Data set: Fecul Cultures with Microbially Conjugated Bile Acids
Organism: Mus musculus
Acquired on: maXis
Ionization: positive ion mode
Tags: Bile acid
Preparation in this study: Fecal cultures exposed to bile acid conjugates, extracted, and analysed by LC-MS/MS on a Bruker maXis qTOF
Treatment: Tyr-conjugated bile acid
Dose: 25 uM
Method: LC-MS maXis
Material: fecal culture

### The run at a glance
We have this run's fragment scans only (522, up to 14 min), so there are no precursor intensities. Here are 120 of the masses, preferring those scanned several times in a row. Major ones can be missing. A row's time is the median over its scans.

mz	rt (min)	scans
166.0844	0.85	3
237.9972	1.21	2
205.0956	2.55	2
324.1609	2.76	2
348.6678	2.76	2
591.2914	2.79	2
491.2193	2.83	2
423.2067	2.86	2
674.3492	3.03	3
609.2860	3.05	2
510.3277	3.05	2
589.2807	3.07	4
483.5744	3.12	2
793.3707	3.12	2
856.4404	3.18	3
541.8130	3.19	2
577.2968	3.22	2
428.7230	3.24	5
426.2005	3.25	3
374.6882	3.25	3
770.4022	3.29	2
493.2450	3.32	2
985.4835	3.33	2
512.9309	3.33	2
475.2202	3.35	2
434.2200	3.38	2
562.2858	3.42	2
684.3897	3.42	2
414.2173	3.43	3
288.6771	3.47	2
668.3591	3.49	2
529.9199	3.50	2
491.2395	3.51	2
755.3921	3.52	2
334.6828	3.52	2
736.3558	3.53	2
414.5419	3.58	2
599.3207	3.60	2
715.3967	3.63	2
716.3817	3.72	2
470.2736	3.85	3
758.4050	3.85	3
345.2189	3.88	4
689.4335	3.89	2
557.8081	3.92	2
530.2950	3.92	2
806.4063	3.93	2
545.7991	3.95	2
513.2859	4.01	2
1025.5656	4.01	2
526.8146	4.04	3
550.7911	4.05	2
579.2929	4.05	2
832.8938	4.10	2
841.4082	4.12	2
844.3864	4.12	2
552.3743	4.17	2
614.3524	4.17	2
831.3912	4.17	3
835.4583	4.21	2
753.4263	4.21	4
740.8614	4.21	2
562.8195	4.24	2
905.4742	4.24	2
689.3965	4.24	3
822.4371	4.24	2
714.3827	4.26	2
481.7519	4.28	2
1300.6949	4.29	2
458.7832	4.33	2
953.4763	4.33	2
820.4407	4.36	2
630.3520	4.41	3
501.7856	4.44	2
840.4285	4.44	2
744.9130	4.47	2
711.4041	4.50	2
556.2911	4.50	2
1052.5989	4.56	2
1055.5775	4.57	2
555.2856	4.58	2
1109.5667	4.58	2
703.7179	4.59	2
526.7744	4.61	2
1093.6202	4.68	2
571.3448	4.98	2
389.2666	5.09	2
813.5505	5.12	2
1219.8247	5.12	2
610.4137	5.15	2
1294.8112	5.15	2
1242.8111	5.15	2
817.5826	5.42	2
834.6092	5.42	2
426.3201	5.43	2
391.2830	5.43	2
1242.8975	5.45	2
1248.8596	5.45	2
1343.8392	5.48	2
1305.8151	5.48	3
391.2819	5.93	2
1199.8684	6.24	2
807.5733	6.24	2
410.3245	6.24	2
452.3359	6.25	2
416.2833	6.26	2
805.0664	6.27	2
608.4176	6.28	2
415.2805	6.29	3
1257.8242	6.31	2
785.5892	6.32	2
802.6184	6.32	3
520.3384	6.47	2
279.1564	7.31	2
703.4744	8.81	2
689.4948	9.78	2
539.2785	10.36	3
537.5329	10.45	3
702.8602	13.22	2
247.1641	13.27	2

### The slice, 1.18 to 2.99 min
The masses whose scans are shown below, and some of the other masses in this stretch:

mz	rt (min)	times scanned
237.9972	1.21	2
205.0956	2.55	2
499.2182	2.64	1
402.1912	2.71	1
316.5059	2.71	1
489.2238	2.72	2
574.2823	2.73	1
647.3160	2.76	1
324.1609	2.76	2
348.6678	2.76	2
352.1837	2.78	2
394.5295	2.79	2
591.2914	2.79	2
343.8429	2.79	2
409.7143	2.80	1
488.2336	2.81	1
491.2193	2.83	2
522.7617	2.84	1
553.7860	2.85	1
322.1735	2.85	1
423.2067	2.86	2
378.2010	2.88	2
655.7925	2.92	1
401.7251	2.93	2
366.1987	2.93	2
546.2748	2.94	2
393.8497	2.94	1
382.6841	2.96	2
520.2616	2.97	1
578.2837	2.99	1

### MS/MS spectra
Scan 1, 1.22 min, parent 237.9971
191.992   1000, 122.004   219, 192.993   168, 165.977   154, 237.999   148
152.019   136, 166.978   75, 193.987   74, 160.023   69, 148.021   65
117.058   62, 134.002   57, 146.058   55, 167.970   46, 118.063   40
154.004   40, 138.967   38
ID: Best ion formula, uncertain: C10H8NO2S2+.
Peak formulas, by exact mass:
118.063 C8H8N+ loss of C2O2S2
122.004 C6H4NS+ loss of C4H4O2S
146.058 C9H8NO+ loss of COS2
148.021 C8H6NS+ loss of C2H2O2S
165.977 C7H4NS2+ loss of C3H4O2
191.992 C9H6NS2+ loss of CH2O2
237.999 C10H8NO2S2+ (precursor)

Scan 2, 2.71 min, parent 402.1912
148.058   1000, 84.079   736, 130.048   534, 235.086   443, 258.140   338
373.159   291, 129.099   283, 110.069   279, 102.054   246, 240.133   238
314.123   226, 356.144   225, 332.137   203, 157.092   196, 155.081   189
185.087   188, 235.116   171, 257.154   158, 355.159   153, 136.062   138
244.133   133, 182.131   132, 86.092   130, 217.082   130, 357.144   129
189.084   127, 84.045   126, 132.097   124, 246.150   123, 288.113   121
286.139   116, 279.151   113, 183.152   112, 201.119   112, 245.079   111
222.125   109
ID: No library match. No formula scored well. Losses from the precursor: C6H12O6 to 222.125. Fragments with one fitting formula: 102.054 C4H8NO2+, 84.079 C5H10N+, 84.045 C4H6NO+. Possible markers: 84.079 (lysine or pipecolate immonium).

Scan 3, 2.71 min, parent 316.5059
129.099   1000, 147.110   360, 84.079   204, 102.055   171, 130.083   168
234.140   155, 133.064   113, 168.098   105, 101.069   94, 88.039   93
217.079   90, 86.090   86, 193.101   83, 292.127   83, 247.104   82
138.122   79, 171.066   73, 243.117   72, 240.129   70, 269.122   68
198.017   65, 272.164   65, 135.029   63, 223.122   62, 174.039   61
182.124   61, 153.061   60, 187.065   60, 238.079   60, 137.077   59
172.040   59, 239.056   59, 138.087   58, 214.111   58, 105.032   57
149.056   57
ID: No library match. No formula scored well. Fragments with one fitting formula: 102.055 C4H8NO2+, 101.069 C4H9N2O+, 88.039 C3H6NO2+, 84.079 C5H10N+. Possible markers: 84.079 (lysine or pipecolate immonium).

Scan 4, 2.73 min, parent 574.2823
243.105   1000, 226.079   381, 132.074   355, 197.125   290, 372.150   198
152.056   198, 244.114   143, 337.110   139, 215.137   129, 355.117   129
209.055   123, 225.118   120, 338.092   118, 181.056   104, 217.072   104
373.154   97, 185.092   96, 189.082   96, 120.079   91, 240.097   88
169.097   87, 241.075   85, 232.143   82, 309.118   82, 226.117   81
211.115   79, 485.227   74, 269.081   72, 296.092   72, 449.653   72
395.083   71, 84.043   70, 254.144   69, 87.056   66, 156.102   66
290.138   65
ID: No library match. No formula scored well. Fragments with one fitting formula: 156.102 C8H14NO2+, 87.056 C3H7N2O+.

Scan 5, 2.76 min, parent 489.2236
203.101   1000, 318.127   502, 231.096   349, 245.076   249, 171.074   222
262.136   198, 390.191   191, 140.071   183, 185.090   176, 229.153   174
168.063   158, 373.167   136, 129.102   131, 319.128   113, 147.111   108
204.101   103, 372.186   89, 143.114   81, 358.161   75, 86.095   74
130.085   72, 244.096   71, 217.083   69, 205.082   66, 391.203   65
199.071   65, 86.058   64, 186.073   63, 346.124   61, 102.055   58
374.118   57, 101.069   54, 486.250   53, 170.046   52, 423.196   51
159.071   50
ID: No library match. No formula scored well. Fragments with one fitting formula: 102.055 C4H8NO2+, 101.069 C4H9N2O+, 86.095 C5H12N+, 86.058 C4H8NO+.

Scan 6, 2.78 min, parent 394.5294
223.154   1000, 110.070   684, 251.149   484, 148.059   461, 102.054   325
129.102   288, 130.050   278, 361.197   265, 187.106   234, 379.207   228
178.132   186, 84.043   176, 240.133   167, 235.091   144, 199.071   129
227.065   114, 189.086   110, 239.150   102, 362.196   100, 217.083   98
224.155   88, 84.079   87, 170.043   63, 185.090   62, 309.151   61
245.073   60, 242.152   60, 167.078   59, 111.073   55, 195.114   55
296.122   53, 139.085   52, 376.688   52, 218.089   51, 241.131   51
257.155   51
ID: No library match. No formula scored well. Fragments with one fitting formula: 102.054 C4H8NO2+, 84.079 C5H10N+.

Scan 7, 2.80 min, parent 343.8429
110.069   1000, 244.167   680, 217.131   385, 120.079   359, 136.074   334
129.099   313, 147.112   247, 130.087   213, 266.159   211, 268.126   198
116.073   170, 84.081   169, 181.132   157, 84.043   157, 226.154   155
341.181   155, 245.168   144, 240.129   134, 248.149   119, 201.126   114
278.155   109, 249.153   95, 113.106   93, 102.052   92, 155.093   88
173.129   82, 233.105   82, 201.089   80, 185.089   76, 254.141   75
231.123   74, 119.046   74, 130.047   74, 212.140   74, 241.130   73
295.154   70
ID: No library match. No formula scored well. Fragments with one fitting formula: 130.087 C6H12NO2+, 113.106 C6H13N2+, 84.081 C5H10N+. Possible markers: 84.081 (lysine or pipecolate immonium).

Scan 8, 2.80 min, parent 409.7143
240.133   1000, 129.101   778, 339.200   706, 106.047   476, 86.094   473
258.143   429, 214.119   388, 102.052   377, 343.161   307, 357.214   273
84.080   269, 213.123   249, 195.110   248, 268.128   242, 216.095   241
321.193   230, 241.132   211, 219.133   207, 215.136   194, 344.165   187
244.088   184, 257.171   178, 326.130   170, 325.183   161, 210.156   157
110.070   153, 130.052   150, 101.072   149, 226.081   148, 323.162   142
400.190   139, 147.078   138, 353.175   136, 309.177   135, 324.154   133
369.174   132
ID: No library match. No formula scored well. Fragments with one fitting formula: 106.047 C3H8NO3+, 86.094 C5H12N+, 84.080 C5H10N+. Possible markers: 86.094 (leucine or isoleucine immonium), 84.080 (lysine or pipecolate immonium).

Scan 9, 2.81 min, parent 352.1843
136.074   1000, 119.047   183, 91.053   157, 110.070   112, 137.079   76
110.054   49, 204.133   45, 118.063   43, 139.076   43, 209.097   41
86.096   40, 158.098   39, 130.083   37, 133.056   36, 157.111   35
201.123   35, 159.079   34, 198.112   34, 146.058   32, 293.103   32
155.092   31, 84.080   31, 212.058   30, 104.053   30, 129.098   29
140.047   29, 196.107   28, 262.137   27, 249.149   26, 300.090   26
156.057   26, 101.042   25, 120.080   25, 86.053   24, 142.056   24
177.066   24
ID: [M+H]+ of C17H25N3O5; a weak lead is Tyr-Leu-Gly, CC(C)CC(NC(=O)C(N)Cc1ccc(O)cc1)C(=O)NCC(=O)O or something close to it.
Peak formulas, by exact mass:
86.096 C5H12N+
91.053 C7H7+
110.070 C5H8N3+
118.063 C8H8N+
119.047 C8H7O+
136.074 C8H10NO+
139.076 C8H11O2+
204.133 C8H18N3O3+ loss of C9H8O2
Chance of each structure for C17H25N3O5 [M+H]+:
Tyr-Leu-Gly, CC(C)CC(NC(=O)C(N)Cc1ccc(O)cc1)C(=O)NCC(=O)O (17%)
Tyr-Ile-Gly, CCC(C)C(NC(=O)C(N)Cc1ccc(O)cc1)C(=O)NCC(=O)O (5%)
other (78%)

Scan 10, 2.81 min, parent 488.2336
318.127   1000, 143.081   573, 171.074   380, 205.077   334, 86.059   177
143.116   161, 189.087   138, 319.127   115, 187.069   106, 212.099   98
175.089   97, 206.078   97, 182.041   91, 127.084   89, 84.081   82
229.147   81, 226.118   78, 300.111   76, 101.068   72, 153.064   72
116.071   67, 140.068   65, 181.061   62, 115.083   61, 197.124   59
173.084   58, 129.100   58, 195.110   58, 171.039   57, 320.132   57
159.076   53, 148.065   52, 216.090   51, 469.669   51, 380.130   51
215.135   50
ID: Best ion formula, uncertain: C20H34N5O9+.
Peak formulas, by exact mass:
84.081 C5H10N+
86.059 C4H8NO+
116.071 C5H10NO2+
129.100 C6H13N2O+
143.081 C6H11N2O2+
143.116 C7H15N2O+
153.064 C7H9N2O2+
159.076 C6H11N2O3+
171.039 C6H7N2O4+
171.074 C7H11N2O3+
181.061 C8H9N2O3+
187.069 C7H11N2O4+
195.110 C10H15N2O2+
197.124 C5H17N4O4+
226.118 C10H16N3O3+
300.111 C7H18N5O8+ loss of C13H16O
380.130 C18H22NO8+
Chance of each structure for C20H33N5O9 [M+H]+:
CC(C)CC(NC(=O)CN)C(=O)N1CC(O)CC1C(=O)NCC(=O)NC(CCC(=O)O)C(=O)O (25%)
CCC(C)C(NC(=O)CN)C(=O)N1CC(O)CC1C(=O)NCC(=O)NC(CCC(=O)O)C(=O)O (in silico) (3%)
other (72%)

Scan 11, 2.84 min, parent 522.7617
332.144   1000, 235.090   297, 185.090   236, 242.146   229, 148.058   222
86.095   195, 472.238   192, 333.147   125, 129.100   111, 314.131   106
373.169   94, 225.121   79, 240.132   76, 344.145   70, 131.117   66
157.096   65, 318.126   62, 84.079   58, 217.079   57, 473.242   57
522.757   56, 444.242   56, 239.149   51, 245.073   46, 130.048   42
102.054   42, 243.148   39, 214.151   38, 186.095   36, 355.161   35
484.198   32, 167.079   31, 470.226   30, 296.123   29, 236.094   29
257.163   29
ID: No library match. No formula scored well. Fragments with one fitting formula: 86.095 C5H12N+, 84.079 C5H10N+. Possible markers: 86.095 (leucine or isoleucine immonium).

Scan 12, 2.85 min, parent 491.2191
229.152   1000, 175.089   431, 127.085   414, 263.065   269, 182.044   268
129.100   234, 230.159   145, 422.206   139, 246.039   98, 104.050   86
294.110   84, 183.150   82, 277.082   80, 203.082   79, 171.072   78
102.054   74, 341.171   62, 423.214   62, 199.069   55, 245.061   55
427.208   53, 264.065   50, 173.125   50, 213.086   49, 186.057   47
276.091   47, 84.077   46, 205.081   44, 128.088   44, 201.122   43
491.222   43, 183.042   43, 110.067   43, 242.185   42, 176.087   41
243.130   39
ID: Ion C20H35N4O8S+, likely [M+H]+ of C20H34N4O8S; structure open. A better scan would help confirm this.
Peak formulas, by exact mass:
102.054 C4H8NO2+
127.085 C6H11N2O+
129.100 C6H13N2O+
173.125 C8H17N2O2+
175.089 C7H15N2OS+
182.044 C8H8NO4+
186.057 C8H12NO2S+
199.069 C8H11N2O4+
201.122 C9H17N2O3+
205.081 C7H13N2O5+
213.086 C9H13N2O4+
229.152 C11H21N2O3+
245.061 C14H13O2S+
423.214 C18H35N2O7S+ loss of C2N2O

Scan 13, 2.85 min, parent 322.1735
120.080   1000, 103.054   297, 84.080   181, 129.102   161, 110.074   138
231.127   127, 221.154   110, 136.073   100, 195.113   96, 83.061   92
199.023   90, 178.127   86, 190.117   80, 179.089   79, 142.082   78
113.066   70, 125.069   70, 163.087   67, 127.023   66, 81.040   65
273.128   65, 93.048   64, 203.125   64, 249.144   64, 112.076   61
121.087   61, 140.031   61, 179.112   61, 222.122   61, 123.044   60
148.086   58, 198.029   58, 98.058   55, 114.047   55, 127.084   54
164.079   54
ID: Ion C16H24N3O4+, likely [M+H]+ of C16H23N3O4; structure open. A better scan would help confirm this.
Peak formulas, by exact mass:
83.061 C4H7N2+
84.080 C5H10N+
98.058 C5H8NO+
103.054 C8H7+
112.076 C6H10NO+
120.080 C8H10N+
123.044 C7H7O2+ loss of C9H17N3O2
125.069 C6H9N2O+ loss of C10H15NO3
129.102 C6H13N2O+ loss of C10H11NO3
136.073 C8H10NO+ loss of C8H14N2O3
140.031 C6H6NO3+ loss of C10H18N2O
148.086 C8H10N3+ loss of C8H14O4
164.079 C8H10N3O+ loss of C8H14O3
190.117 C7H16N3O3+ loss of C9H8O
195.113 C10H15N2O2+ loss of C6H9NO2
203.125 C10H19O4+ loss of C6H5N3
221.154 C14H21O2+ loss of C2H3N3O2
222.122 C11H16N3O2+ loss of C5H8O2
249.144 C15H21O3+ loss of CH3N3O
Chance of each structure for C16H23N3O4 [M+H]+:
Val-Phe-Gly, CC(C)C(N)C(=O)NC(Cc1ccccc1)C(=O)NCC(=O)O (13%)
Phe-Val-Gly, CC(C)C(NC(=O)C(N)Cc1ccccc1)C(=O)NCC(=O)O (8%)
Val-Gly-Phe, CC(C)C(N)C(=O)NCC(=O)NC(Cc1ccccc1)C(=O)O (6%)
Phe-Gly-Val, CC(C)C(NC(=O)CNC(=O)C(N)Cc1ccccc1)C(=O)O (5%)
other (68%)

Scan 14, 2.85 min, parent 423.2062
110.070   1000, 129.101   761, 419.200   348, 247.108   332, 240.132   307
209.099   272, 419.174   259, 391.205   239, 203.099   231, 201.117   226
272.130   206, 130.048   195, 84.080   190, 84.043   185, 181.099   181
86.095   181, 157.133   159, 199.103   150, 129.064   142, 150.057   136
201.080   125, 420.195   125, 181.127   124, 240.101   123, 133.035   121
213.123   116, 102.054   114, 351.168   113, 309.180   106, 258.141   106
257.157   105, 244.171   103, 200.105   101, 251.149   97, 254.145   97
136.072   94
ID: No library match. No formula scored well. Fragments with one fitting formula: 102.054 C4H8NO2+, 86.095 C5H12N+, 84.080 C5H10N+. Possible markers: 86.095 (leucine or isoleucine immonium), 84.080 (lysine or pipecolate immonium).

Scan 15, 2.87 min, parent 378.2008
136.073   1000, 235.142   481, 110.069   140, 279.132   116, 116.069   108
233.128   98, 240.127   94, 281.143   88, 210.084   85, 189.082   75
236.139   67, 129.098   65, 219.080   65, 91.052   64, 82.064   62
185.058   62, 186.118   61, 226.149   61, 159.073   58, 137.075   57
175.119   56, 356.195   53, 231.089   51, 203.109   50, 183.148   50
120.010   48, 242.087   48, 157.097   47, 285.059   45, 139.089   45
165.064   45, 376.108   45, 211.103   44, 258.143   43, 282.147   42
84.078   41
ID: Ion C19H28N3O5+, likely [M+H]+ of C19H27N3O5; structure open. A better scan would help confirm this.
Peak formulas, by exact mass:
82.064 C5H8N+
91.052 C7H7+
110.069 C5H8N3+
116.069 C5H10NO2+
136.073 C8H10NO+
157.097 C7H13N2O2+
165.064 C8H9N2O2+
183.148 C10H19N2O+ loss of C9H9NO4
185.058 C12H9O2+ loss of C7H19N3O3
210.084 C9H12N3O3+ loss of C10H16O2
219.080 C16H11O+
231.089 C16H11N2+
235.142 C13H19N2O2+ loss of C6H9NO3
258.143 C11H20N3O4+ loss of C8H8O
279.132 C14H19N2O4+ loss of C5H9NO
Chance of each structure for C19H27N3O5 [M+H]+:
Val-Tyr-Pro, CC(C)C(N)C(=O)NC(Cc1ccc(O)cc1)C(=O)N1CCCC1C(=O)O (11%)
Tyr-Val-Pro, CC(C)C(NC(=O)C(N)Cc1ccc(O)cc1)C(=O)N1CCCC1C(=O)O (9%)
other (80%)

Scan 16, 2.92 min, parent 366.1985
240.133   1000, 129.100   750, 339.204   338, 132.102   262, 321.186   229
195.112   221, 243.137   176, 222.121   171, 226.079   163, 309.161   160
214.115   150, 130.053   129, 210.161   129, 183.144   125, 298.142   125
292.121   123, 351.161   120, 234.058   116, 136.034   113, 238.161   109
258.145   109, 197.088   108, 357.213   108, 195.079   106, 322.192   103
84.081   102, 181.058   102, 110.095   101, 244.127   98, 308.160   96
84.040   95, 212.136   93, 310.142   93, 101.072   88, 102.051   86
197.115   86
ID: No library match. No formula scored well. Fragments with one fitting formula: 132.102 C6H14NO2+, 101.072 C4H9N2O+, 84.081 C5H10N+.

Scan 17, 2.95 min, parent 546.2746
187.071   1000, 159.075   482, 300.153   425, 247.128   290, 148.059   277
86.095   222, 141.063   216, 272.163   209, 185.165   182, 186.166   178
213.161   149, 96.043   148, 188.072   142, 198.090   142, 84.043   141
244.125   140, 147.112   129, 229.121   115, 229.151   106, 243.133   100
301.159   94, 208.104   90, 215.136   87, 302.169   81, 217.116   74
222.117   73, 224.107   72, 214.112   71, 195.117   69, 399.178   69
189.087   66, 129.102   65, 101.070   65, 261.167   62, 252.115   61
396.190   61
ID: Ion C23H40N5O10+, likely [M+H]+ of C23H39N5O10; structure open. A better scan would help confirm this.
Peak formulas, by exact mass:
84.043 C4H6NO+
86.095 C5H12N+
96.043 C5H6NO+
101.070 C4H9N2O+
129.102 C6H13N2O+
147.112 C6H15N2O2+
159.075 C6H11N2O3+
185.165 C10H21N2O+
187.071 C7H11N2O4+
189.087 C7H13N2O4+
195.117 C15H15+
198.090 C13H12NO+
213.161 C16H21+
215.136 C10H19N2O3+
217.116 C9H17N2O4+
222.117 C6H16N5O4+
224.107 C15H14NO+
229.121 C15H17O2+
243.133 C11H19N2O4+
252.115 C8H18N3O6+
272.163 C17H22NO2+
300.153 C13H22N3O5+
302.169 C13H24N3O5+

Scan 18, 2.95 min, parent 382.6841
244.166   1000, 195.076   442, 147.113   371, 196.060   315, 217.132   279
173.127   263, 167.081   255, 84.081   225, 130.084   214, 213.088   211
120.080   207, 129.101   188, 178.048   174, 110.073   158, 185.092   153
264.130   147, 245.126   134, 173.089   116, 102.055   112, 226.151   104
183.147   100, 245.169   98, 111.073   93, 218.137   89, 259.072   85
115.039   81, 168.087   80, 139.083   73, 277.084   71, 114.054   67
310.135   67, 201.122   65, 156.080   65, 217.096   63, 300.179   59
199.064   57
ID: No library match. No formula scored well. Fragments with one fitting formula: 102.055 C4H8NO2+, 84.081 C5H10N+. Possible markers: 84.081 (lysine or pipecolate immonium).

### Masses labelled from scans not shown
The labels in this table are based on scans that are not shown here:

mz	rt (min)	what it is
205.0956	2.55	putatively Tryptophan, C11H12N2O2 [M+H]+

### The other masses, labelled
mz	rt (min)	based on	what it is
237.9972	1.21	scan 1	tentatively C10H8NO2S2+
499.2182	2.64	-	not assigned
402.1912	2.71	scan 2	not assigned
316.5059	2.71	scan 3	not assigned
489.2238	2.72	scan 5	not assigned
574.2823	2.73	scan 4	not assigned
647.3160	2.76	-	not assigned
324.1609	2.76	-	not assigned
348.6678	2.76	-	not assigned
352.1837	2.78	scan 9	tentatively Tyr-Leu-Gly or an isomer, C17H25N3O5 [M+H]+
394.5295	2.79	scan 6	not assigned
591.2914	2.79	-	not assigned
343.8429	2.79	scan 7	not assigned
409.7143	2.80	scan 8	not assigned
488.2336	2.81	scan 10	tentatively C20H34N5O9+
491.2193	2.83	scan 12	probably C20H34N4O8S [M+H]+
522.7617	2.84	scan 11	not assigned
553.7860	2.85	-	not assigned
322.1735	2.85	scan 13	probably C16H23N3O4 [M+H]+
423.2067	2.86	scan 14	not assigned
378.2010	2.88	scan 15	probably C19H27N3O5 [M+H]+
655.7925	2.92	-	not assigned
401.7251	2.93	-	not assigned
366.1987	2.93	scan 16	not assigned
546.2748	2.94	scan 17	probably C23H39N5O10 [M+H]+
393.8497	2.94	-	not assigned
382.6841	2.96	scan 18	not assigned
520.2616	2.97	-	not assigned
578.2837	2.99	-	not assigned